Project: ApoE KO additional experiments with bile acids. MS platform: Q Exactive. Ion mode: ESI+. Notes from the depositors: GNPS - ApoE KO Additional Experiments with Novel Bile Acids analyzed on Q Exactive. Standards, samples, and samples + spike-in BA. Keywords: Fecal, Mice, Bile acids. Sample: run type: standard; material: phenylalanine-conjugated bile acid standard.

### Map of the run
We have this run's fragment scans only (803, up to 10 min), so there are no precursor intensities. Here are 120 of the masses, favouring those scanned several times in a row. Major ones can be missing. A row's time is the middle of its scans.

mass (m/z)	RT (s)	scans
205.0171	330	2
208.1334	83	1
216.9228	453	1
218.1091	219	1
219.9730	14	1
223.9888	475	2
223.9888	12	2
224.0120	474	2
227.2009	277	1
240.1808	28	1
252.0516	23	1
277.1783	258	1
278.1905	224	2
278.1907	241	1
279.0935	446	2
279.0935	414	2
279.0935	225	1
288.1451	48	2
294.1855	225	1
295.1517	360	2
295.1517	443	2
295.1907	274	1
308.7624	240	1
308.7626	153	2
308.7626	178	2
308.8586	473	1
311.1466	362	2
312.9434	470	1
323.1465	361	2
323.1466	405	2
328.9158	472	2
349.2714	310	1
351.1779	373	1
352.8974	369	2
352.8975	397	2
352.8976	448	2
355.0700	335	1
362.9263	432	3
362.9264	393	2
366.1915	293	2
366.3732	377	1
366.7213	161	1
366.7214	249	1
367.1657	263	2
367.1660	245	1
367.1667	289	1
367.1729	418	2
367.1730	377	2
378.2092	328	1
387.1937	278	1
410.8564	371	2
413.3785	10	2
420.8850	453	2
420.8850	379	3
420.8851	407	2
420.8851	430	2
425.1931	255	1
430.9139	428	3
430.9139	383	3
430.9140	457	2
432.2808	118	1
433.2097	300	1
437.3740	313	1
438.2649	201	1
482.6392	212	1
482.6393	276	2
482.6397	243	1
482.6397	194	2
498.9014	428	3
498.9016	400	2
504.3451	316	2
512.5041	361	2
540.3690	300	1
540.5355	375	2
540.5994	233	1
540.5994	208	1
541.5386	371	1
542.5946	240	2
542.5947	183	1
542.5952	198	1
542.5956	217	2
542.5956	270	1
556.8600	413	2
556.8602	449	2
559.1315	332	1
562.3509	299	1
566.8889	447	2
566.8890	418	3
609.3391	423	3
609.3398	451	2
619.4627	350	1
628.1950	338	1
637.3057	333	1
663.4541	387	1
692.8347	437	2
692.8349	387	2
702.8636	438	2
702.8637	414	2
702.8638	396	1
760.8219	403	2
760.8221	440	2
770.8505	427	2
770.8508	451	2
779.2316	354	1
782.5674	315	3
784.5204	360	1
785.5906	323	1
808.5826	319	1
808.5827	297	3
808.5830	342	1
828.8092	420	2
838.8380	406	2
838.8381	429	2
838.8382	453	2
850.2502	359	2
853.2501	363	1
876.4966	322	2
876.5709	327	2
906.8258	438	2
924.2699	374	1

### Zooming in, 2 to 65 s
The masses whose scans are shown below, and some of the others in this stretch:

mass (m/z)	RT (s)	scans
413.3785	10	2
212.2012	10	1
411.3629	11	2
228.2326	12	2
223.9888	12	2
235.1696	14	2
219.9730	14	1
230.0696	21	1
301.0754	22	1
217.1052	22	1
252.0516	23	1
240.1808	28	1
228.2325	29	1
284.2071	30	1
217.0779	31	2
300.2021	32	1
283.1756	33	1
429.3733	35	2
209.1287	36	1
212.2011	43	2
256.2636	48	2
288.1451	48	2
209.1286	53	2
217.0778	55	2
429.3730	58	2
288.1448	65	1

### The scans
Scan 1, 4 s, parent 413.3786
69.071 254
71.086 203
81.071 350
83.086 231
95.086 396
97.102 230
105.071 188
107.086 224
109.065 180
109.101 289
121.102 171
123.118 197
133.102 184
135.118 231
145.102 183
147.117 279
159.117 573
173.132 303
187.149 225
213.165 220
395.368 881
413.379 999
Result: Level 3: related to the [M+H-H2O]+ ion of 7alpha-Hydroxycholesterol, CC(C)CCCC(C)C1CCC2C3C(O)C=C4CC(O)CCC4(C)C3CCC12C, with +C2H4 (+28.0313 Da). That gives C29H49O+. Treat the relationship as a lead only.
Fragment ions: 69.071: C5H9+; 71.086: C5H11+; 81.071: C6H9+; 83.086: C6H11+; 95.086: C7H11+; 97.102: C7H13+; 105.071: C8H9+; 107.086: C8H11+; 109.101: C8H13+; 121.102: C9H13+; 123.118: C9H15+; 133.102: C10H13+; 135.118: C10H15+; 145.102: C11H13+; 147.117: C11H15+; 159.117: C12H15+; 173.132: C13H17+; 187.149: C14H19+; 213.165: C16H21+; 395.368: C29H47+ loss of H2O; 413.379: precursor

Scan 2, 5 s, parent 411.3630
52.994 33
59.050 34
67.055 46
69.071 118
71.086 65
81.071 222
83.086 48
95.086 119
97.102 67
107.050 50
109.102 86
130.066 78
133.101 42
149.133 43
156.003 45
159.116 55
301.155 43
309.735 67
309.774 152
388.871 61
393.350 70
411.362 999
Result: Ion formula C29H47O+; adduct and structure open. Another ion of the same compound would help confirm this.
Fragment ions: 59.050: C3H7O+; 67.055: C5H7+; 69.071: C5H9+; 71.086: C5H11+; 81.071: C6H9+; 83.086: C6H11+; 95.086: C7H11+; 97.102: C7H13+; 107.050: C7H7O+; 109.102: C8H13+; 133.101: C10H13+; 149.133: C11H17+; 159.116: C12H15+; 411.362: precursor

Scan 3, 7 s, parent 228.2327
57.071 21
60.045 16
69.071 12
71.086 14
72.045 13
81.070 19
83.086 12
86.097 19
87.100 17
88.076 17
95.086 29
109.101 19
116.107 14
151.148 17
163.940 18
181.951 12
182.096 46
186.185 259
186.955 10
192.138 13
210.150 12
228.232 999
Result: Likely formula C14H29NO ([M+H]+, ion C14H30NO+).
Structure candidates for C14H29NO [M+H]+, most likely first: N-propan-2-ylundecanamide, CCCCCCCCCCC(=O)NC(C)C 19%; N-propylundecanamide, CCCCCCCCCCC(=O)NCCC 8%; NN-Dimethyllauramide, CCCCCCCCCCCC(=O)N(C)C 4%; none of these 69%
Fragment ions: 57.071: C4H9+; 60.045: C2H6NO+; 69.071: C5H9+; 71.086: C5H11+; 72.045: C3H6NO+; 81.070: C6H9+; 83.086: C6H11+; 86.097: C5H12N+; 88.076: C4H10NO+; 95.086: C7H11+; 109.101: C8H13+; 116.107: C6H14NO+; 151.148: C11H19+; 186.185: C11H24NO+ loss of C3H6; 228.232: precursor

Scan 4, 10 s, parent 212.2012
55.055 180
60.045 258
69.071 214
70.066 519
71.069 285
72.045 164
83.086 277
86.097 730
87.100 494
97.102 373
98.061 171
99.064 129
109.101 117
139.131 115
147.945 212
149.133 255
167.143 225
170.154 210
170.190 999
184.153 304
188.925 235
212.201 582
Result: Likely formula C13H25NO ([M+H]+, ion C13H26NO+).
Structure candidates for C13H25NO [M+H]+, most likely first: N-undec-10-enylacetamide, C=CCCCCCCCCCNC(C)=O 43%; none of these 57%
Fragment ions: 55.055: C4H7+; 60.045: C2H6NO+; 69.071: C5H9+; 70.066: C4H8N+; 72.045: C3H6NO+; 83.086: C6H11+; 86.097: C5H12N+; 97.102: C7H13+; 98.061: C5H8NO+; 109.101: C8H13+; 149.133: C11H17+; 167.143: C11H19O+ loss of C2H7N; 170.154: C10H20NO+ loss of C3H6; 170.190: C11H24N+ loss of C2H2O; 212.201: precursor

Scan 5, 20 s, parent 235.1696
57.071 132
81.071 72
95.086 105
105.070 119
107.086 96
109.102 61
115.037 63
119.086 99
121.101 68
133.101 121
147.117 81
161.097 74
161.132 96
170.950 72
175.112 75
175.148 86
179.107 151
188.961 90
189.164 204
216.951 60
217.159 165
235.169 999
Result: Ion formula C15H23O2+; adduct and structure open.
Fragment ions: 57.071: C4H9+; 81.071: C6H9+; 95.086: C7H11+; 105.070: C8H9+; 107.086: C8H11+; 109.102: C8H13+; 119.086: C9H11+; 121.101: C9H13+; 133.101: C10H13+; 147.117: C11H15+ loss of C4H8O2; 161.097: C11H13O+ loss of C4H10O; 161.132: C12H17+ loss of C3H6O2; 175.112: C12H15O+ loss of C3H8O; 175.148: C13H19+ loss of C2H4O2; 179.107: C11H15O2+ loss of C4H8; 189.164: C14H21+ loss of CH2O2; 217.159: C15H21O+ loss of H2O; 235.169: precursor

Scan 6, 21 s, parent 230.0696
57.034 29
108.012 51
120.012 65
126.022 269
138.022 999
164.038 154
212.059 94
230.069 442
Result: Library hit: TES; C6H15NO6S; [M+H]+; O=S(=O)(O)CCNC(CO)(CO)CO.
Fragment ions: 57.034: C3H5O+; 108.012: C2H6NO2S+; 120.012: C3H6NO2S+; 126.022: C2H8NO3S+; 138.022: C3H8NO3S+ loss of C3H8O3; 164.038: C5H10NO3S+; 212.059: C6H14NO5S+ loss of H2O; 230.069: precursor

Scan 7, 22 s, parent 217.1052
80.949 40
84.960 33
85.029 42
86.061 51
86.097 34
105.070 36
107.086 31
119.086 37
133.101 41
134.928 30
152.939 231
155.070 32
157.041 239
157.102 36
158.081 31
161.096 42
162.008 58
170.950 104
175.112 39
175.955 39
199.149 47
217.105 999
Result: Fragments with one fitting formula: 158.081 C7H12NO3+, 157.102 C12H13+, 133.101 C10H13+, 119.086 C9H11+, 107.086 C8H11+, 105.070 C8H9+, 86.097 C5H12N+, 86.061 C4H8NO+. No confident formula. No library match.

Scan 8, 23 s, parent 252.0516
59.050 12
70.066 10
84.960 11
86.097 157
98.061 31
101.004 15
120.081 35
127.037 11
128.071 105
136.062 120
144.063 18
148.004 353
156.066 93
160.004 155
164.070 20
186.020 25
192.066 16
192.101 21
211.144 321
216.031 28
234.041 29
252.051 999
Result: Elutes with scan 6, and the two masses fit one molecule, C6H15NO6S, as [M+H]+ there and [M+Na]+ here. [M+Na]+ of C6H15NO6S, probably TES, O=S(=O)(O)CCNC(CO)(CO)CO. Likely class: Organic sulfonic acids and derivatives. Another ion of the same compound would help confirm this.
Fragment ions: 86.097: C5H12N+; 98.061: C5H8NO+; 101.004: C2H6NaOS+; 128.071: C6H10NO2+; 144.063: C4H11NNaO3+; 148.004: C2H7NNaO3S+; 160.004: C3H7NNaO3S+ loss of C3H8O3; 234.041: C6H13NNaO5S+ loss of H2O; 252.051: precursor

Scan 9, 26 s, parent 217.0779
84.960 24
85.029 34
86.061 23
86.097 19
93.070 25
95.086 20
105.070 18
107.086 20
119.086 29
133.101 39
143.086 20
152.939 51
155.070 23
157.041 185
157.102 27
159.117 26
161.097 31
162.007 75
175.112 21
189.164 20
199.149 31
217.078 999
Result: Fragments with one fitting formula: 157.102 C12H13+, 155.070 C8H11O3+, 143.086 C11H11+, 105.070 C8H9+, 86.097 C5H12N+, 86.061 C4H8NO+. No confident formula. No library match.

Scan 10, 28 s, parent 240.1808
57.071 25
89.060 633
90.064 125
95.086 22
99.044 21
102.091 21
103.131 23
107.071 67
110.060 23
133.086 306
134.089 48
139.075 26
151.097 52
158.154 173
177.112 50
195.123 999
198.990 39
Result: [M+NH4]+ of C10H22O5; best candidate, uncertain: 3,6,9,12-Tetraoxatetradecan-1-ol, CCOCCOCCOCCOCCO. Likely class: Organooxygen compounds.
Structure candidates for C10H22O5 [M+NH4]+, most likely first: 3,6,9,12-Tetraoxatetradecan-1-ol, CCOCCOCCOCCOCCO 57%; none of these 43%
Fragment ions: 89.060: C4H9O2+; 107.071: C4H11O3+; 151.097: C6H15O4+ loss of C4H11NO; 158.154: C9H20NO+; 177.112: C8H17O4+; 195.123: C8H19O5+ loss of C2H7N

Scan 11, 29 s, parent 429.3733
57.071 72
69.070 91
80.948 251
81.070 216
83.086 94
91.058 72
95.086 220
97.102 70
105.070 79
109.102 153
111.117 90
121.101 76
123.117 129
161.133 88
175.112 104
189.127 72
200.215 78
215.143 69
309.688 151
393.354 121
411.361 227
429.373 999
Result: Best ion formula, uncertain: C29H49O2+.
Fragment ions: 57.071: C4H9+; 69.070: C5H9+; 81.070: C6H9+; 83.086: C6H11+; 95.086: C7H11+; 97.102: C7H13+; 105.070: C8H9+; 109.102: C8H13+; 111.117: C8H15+; 121.101: C9H13+; 123.117: C9H15+; 161.133: C12H17+; 175.112: C12H15O+; 189.127: C13H17O+; 215.143: C15H19O+; 393.354: C29H45+ loss of 2 H2O; 429.373: precursor

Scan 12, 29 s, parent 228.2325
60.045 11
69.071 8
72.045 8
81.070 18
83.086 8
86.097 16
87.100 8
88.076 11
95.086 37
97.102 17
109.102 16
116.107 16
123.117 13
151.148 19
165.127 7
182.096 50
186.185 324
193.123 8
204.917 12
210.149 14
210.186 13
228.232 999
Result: Likely formula C14H29NO ([M+H]+, ion C14H30NO+).
Structure candidates for C14H29NO [M+H]+, most likely first: N-propan-2-ylundecanamide, CCCCCCCCCCC(=O)NC(C)C 19%; N-propylundecanamide, CCCCCCCCCCC(=O)NCCC 8%; NN-Dimethyllauramide, CCCCCCCCCCCC(=O)N(C)C 4%; none of these 69%
Fragment ions: 81.070: C6H9+; 86.097: C5H12N+; 95.086: C7H11+; 97.102: C7H13+; 109.102: C8H13+; 116.107: C6H14NO+; 151.148: C11H19+; 186.185: C11H24NO+ loss of C3H6; 228.232: precursor

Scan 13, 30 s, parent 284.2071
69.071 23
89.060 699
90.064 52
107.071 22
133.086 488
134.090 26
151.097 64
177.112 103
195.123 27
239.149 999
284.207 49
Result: [M+NH4]+ of C12H26O6; best candidate, uncertain: 3,6,9,12,15-Pentaoxaheptadecan-1-ol, CCOCCOCCOCCOCCOCCO.
Structure candidates for C12H26O6 [M+NH4]+, most likely first: 3,6,9,12,15-Pentaoxaheptadecan-1-ol, CCOCCOCCOCCOCCOCCO 54%; none of these 46%
Fragment ions: 89.060: C4H9O2+; 133.086: C6H13O3+; 151.097: C6H15O4+; 239.149: C10H23O6+ loss of C2H7N; 284.207: precursor

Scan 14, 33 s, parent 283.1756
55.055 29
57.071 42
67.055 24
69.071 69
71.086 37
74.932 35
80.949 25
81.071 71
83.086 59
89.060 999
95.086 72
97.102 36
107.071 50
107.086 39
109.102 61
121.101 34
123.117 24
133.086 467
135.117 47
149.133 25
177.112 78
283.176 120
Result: [M+H]+ of C12H26O7, probably Hexaethylene glycol, OCCOCCOCCOCCOCCOCCO.
Structure candidates for C12H26O7 [M+H]+, most likely first: Hexaethylene glycol, OCCOCCOCCOCCOCCOCCO 89%; none of these 11%
Fragment ions: 57.071: C4H9+; 69.071: C5H9+; 81.071: C6H9+; 83.086: C6H11+; 89.060: C4H9O2+ (*CCOCCO); 95.086: C7H11+; 107.071: C4H11O3+ (*OCCOCCO); 109.102: C8H13+; 133.086: C6H13O3+ (*CCOCCOCCO); 135.117: C10H15+; 177.112: C8H17O4+ (*CCOCCOCCOCCO); 283.176: precursor

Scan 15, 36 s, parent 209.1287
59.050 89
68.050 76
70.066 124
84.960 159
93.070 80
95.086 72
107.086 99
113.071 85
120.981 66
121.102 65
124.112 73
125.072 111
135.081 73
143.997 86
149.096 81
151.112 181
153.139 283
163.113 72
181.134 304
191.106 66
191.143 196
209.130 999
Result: Best ion formula, uncertain: C11H17N2O2+.
Fragment ions: 59.050: C3H7O+; 68.050: C4H6N+; 70.066: C4H8N+; 93.070: C7H9+; 95.086: C7H11+; 107.086: C8H11+; 113.071: C5H9N2O+ loss of C6H8O; 121.102: C9H13+ loss of C2H4N2O2; 124.112: C8H14N+ loss of C3H3NO2; 125.072: C6H9N2O+ loss of C5H8O; 135.081: C9H11O+ loss of C2H6N2O; 149.096: C10H13O+ loss of CH4N2O; 151.112: C10H15O+ loss of CH2N2O; 153.139: C9H17N2+ loss of C2O2; 181.134: C10H17N2O+ loss of CO; 209.130: precursor

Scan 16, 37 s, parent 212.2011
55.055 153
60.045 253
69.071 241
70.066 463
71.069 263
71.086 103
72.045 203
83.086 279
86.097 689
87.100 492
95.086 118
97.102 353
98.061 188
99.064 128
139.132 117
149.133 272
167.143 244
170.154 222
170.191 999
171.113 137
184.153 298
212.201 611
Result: Likely formula C13H25NO ([M+H]+, ion C13H26NO+).
Structure candidates for C13H25NO [M+H]+, most likely first: N-undec-10-enylacetamide, C=CCCCCCCCCCNC(C)=O 43%; none of these 57%
Fragment ions: 55.055: C4H7+; 60.045: C2H6NO+; 69.071: C5H9+; 70.066: C4H8N+; 71.086: C5H11+; 72.045: C3H6NO+; 83.086: C6H11+; 86.097: C5H12N+; 95.086: C7H11+; 97.102: C7H13+; 98.061: C5H8NO+; 149.133: C11H17+; 167.143: C11H19O+ loss of C2H7N; 170.154: C10H20NO+ loss of C3H6; 170.191: C11H24N+ loss of C2H2O; 212.201: precursor

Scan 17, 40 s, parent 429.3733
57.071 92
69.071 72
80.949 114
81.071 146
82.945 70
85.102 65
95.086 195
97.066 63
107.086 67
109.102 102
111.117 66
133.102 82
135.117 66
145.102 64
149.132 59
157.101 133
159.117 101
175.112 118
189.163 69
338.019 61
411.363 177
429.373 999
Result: Ion formula C29H49O2+; adduct and structure open.
Fragment ions: 57.071: C4H9+; 69.071: C5H9+; 81.071: C6H9+; 85.102: C6H13+; 95.086: C7H11+; 97.066: C6H9O+; 107.086: C8H11+; 109.102: C8H13+; 111.117: C8H15+; 133.102: C10H13+; 135.117: C10H15+; 145.102: C11H13+; 157.101: C12H13+; 159.117: C12H15+; 175.112: C12H15O+; 411.363: C29H47O+ loss of H2O; 429.373: precursor

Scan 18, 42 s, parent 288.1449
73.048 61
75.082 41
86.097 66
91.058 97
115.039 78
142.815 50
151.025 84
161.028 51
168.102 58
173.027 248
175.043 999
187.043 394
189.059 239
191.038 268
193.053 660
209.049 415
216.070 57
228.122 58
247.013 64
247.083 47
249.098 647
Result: Fragments with one fitting formula: 115.039 C5H7O3+, 86.097 C5H12N+. No confident formula. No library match.

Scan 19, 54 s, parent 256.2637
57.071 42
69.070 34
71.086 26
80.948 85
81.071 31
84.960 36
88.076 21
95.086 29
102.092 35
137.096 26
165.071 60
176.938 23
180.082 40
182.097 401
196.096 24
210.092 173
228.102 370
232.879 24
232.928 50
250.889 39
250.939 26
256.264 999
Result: Best ion formula, uncertain: C16H34NO+. This spectrum alone may not be enough to confirm it.

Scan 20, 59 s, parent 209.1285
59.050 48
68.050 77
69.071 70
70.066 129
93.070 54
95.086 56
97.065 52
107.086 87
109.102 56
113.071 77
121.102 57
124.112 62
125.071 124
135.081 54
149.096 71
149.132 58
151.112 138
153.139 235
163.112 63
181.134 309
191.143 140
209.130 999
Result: Best ion formula, uncertain: C11H17N2O2+.
Fragment ions: 59.050: C3H7O+; 68.050: C4H6N+; 69.071: C5H9+; 70.066: C4H8N+; 93.070: C7H9+; 95.086: C7H11+; 97.065: C6H9O+; 107.086: C8H11+; 109.102: C8H13+; 113.071: C5H9N2O+ loss of C6H8O; 121.102: C9H13+ loss of C2H4N2O2; 124.112: C8H14N+ loss of C3H3NO2; 125.071: C6H9N2O+ loss of C5H8O; 135.081: C9H11O+ loss of C2H6N2O; 149.096: C10H13O+ loss of CH4N2O; 151.112: C10H15O+ loss of CH2N2O; 153.139: C9H17N2+ loss of C2O2; 181.134: C10H17N2O+ loss of CO; 209.130: precursor

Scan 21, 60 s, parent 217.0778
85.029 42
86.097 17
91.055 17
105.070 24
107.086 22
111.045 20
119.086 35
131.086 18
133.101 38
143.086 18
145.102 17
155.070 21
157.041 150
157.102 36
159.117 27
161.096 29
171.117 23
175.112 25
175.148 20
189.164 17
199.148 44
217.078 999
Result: Fragments with one fitting formula: 157.102 C12H13+, 155.070 C8H11O3+, 143.086 C11H11+, 131.086 C10H11+, 105.070 C8H9+, 91.055 C7H7+, 86.097 C5H12N+. No confident formula. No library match.

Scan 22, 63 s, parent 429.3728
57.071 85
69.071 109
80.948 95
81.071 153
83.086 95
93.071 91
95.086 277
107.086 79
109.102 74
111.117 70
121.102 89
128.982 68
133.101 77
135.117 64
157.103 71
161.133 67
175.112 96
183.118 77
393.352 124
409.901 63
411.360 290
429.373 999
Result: Likely formula C29H48O2 ([M+H]+, ion C29H49O2+).
Structure candidates for C29H48O2 [M+H]+, most likely first: CCC(CCC(C)C1CCC2C3C(=O)C=C4CC(O)CCC4(C)C3CCC12C)C(C)C 20%; Stigmastane-3,6-dione, CCC(CCC(C)C1CCC2C3CC(=O)C4CC(=O)CCC4(C)C3CCC12C)C(C)C 16%; CCC(CCC(C)C1CCC2C3C(C=O)=C4CC(O)CCC4(C)C3CCC12C)C(C)C 11%; CC(C)C(C)CCCC(C)C1CCC2C3CC=C4CC(=O)C(O)CC4(C)C3CCC12C 4%; CCC(CCC(C)C1CCC2C3C(=O)C(=O)C4CCCCC4(C)C3CCC12C)C(C)C 4%; none of these 45%
Fragment ions: 57.071: C4H9+; 69.071: C5H9+; 81.071: C6H9+; 83.086: C6H11+; 93.071: C7H9+; 95.086: C7H11+; 107.086: C8H11+; 109.102: C8H13+; 111.117: C8H15+; 121.102: C9H13+; 133.101: C10H13+; 135.117: C10H15+; 161.133: C12H17+; 175.112: C12H15O+; 183.118: C14H15+; 393.352: C29H45+ loss of 2 H2O; 429.373: precursor

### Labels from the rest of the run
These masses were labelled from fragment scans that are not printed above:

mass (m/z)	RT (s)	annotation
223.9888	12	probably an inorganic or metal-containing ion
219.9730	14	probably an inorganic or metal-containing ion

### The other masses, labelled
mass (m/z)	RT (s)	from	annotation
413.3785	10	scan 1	C29H49O+
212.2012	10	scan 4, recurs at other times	probably C13H25NO [M+H]+ (perhaps background, or a peak's tail)
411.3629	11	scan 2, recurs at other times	probably C29H47O+ (perhaps background, or a peak's tail)
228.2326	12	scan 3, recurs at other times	probably C14H29NO [M+H]+ (perhaps background, or a peak's tail)
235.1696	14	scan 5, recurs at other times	C15H23O2+ (perhaps background, or a peak's tail)
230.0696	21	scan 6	putatively TES, C6H15NO6S [M+H]+, usually a lab contaminant
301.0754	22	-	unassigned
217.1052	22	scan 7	unassigned
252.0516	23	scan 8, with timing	probably [M+Na]+ of the molecule that gives 230.0696 (putatively TES), usually a lab contaminant
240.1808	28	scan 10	tentatively 3,6,9,12-Tetraoxatetradecan-1-ol, C10H22O5 [M+NH4]+, usually a lab contaminant
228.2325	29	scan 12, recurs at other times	probably C14H29NO [M+H]+ (perhaps background, or a peak's tail)
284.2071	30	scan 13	tentatively 3,6,9,12,15-Pentaoxaheptadecan-1-ol, C12H26O6 [M+NH4]+, usually a lab contaminant
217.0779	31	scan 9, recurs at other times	unassigned (perhaps background, or a peak's tail)
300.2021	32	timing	probably [M+NH4]+ of the molecule that gives 283.1756 (likely Hexaethylene glycol), usually a lab contaminant
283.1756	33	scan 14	likely Hexaethylene glycol, C12H26O7 [M+H]+, usually a lab contaminant
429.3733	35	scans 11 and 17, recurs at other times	tentatively C29H49O2+ (perhaps background, or a peak's tail)
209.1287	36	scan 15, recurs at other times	tentatively C11H17N2O2+ (perhaps background, or a peak's tail)
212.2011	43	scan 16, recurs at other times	probably C13H25NO [M+H]+ (perhaps background, or a peak's tail)
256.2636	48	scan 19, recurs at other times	tentatively C16H34NO+ (perhaps background, or a peak's tail)
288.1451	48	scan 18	unassigned
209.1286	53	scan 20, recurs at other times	tentatively C11H17N2O2+ (perhaps background, or a peak's tail)
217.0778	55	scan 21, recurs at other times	unassigned (perhaps background, or a peak's tail)
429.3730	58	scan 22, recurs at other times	probably C29H48O2 [M+H]+ (perhaps background, or a peak's tail)
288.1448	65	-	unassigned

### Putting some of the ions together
- At 21 s, 2 masses probably come from one molecule, putatively TES (C6H15NO6S), usually a lab contaminant: 230.0696 [M+H]+ and 252.0516 [M+Na]+.
- At 33 s, 2 masses probably come from one molecule, likely Hexaethylene glycol (C12H26O7), usually a lab contaminant: 283.1756 [M+H]+ and 300.2021 [M+NH4]+.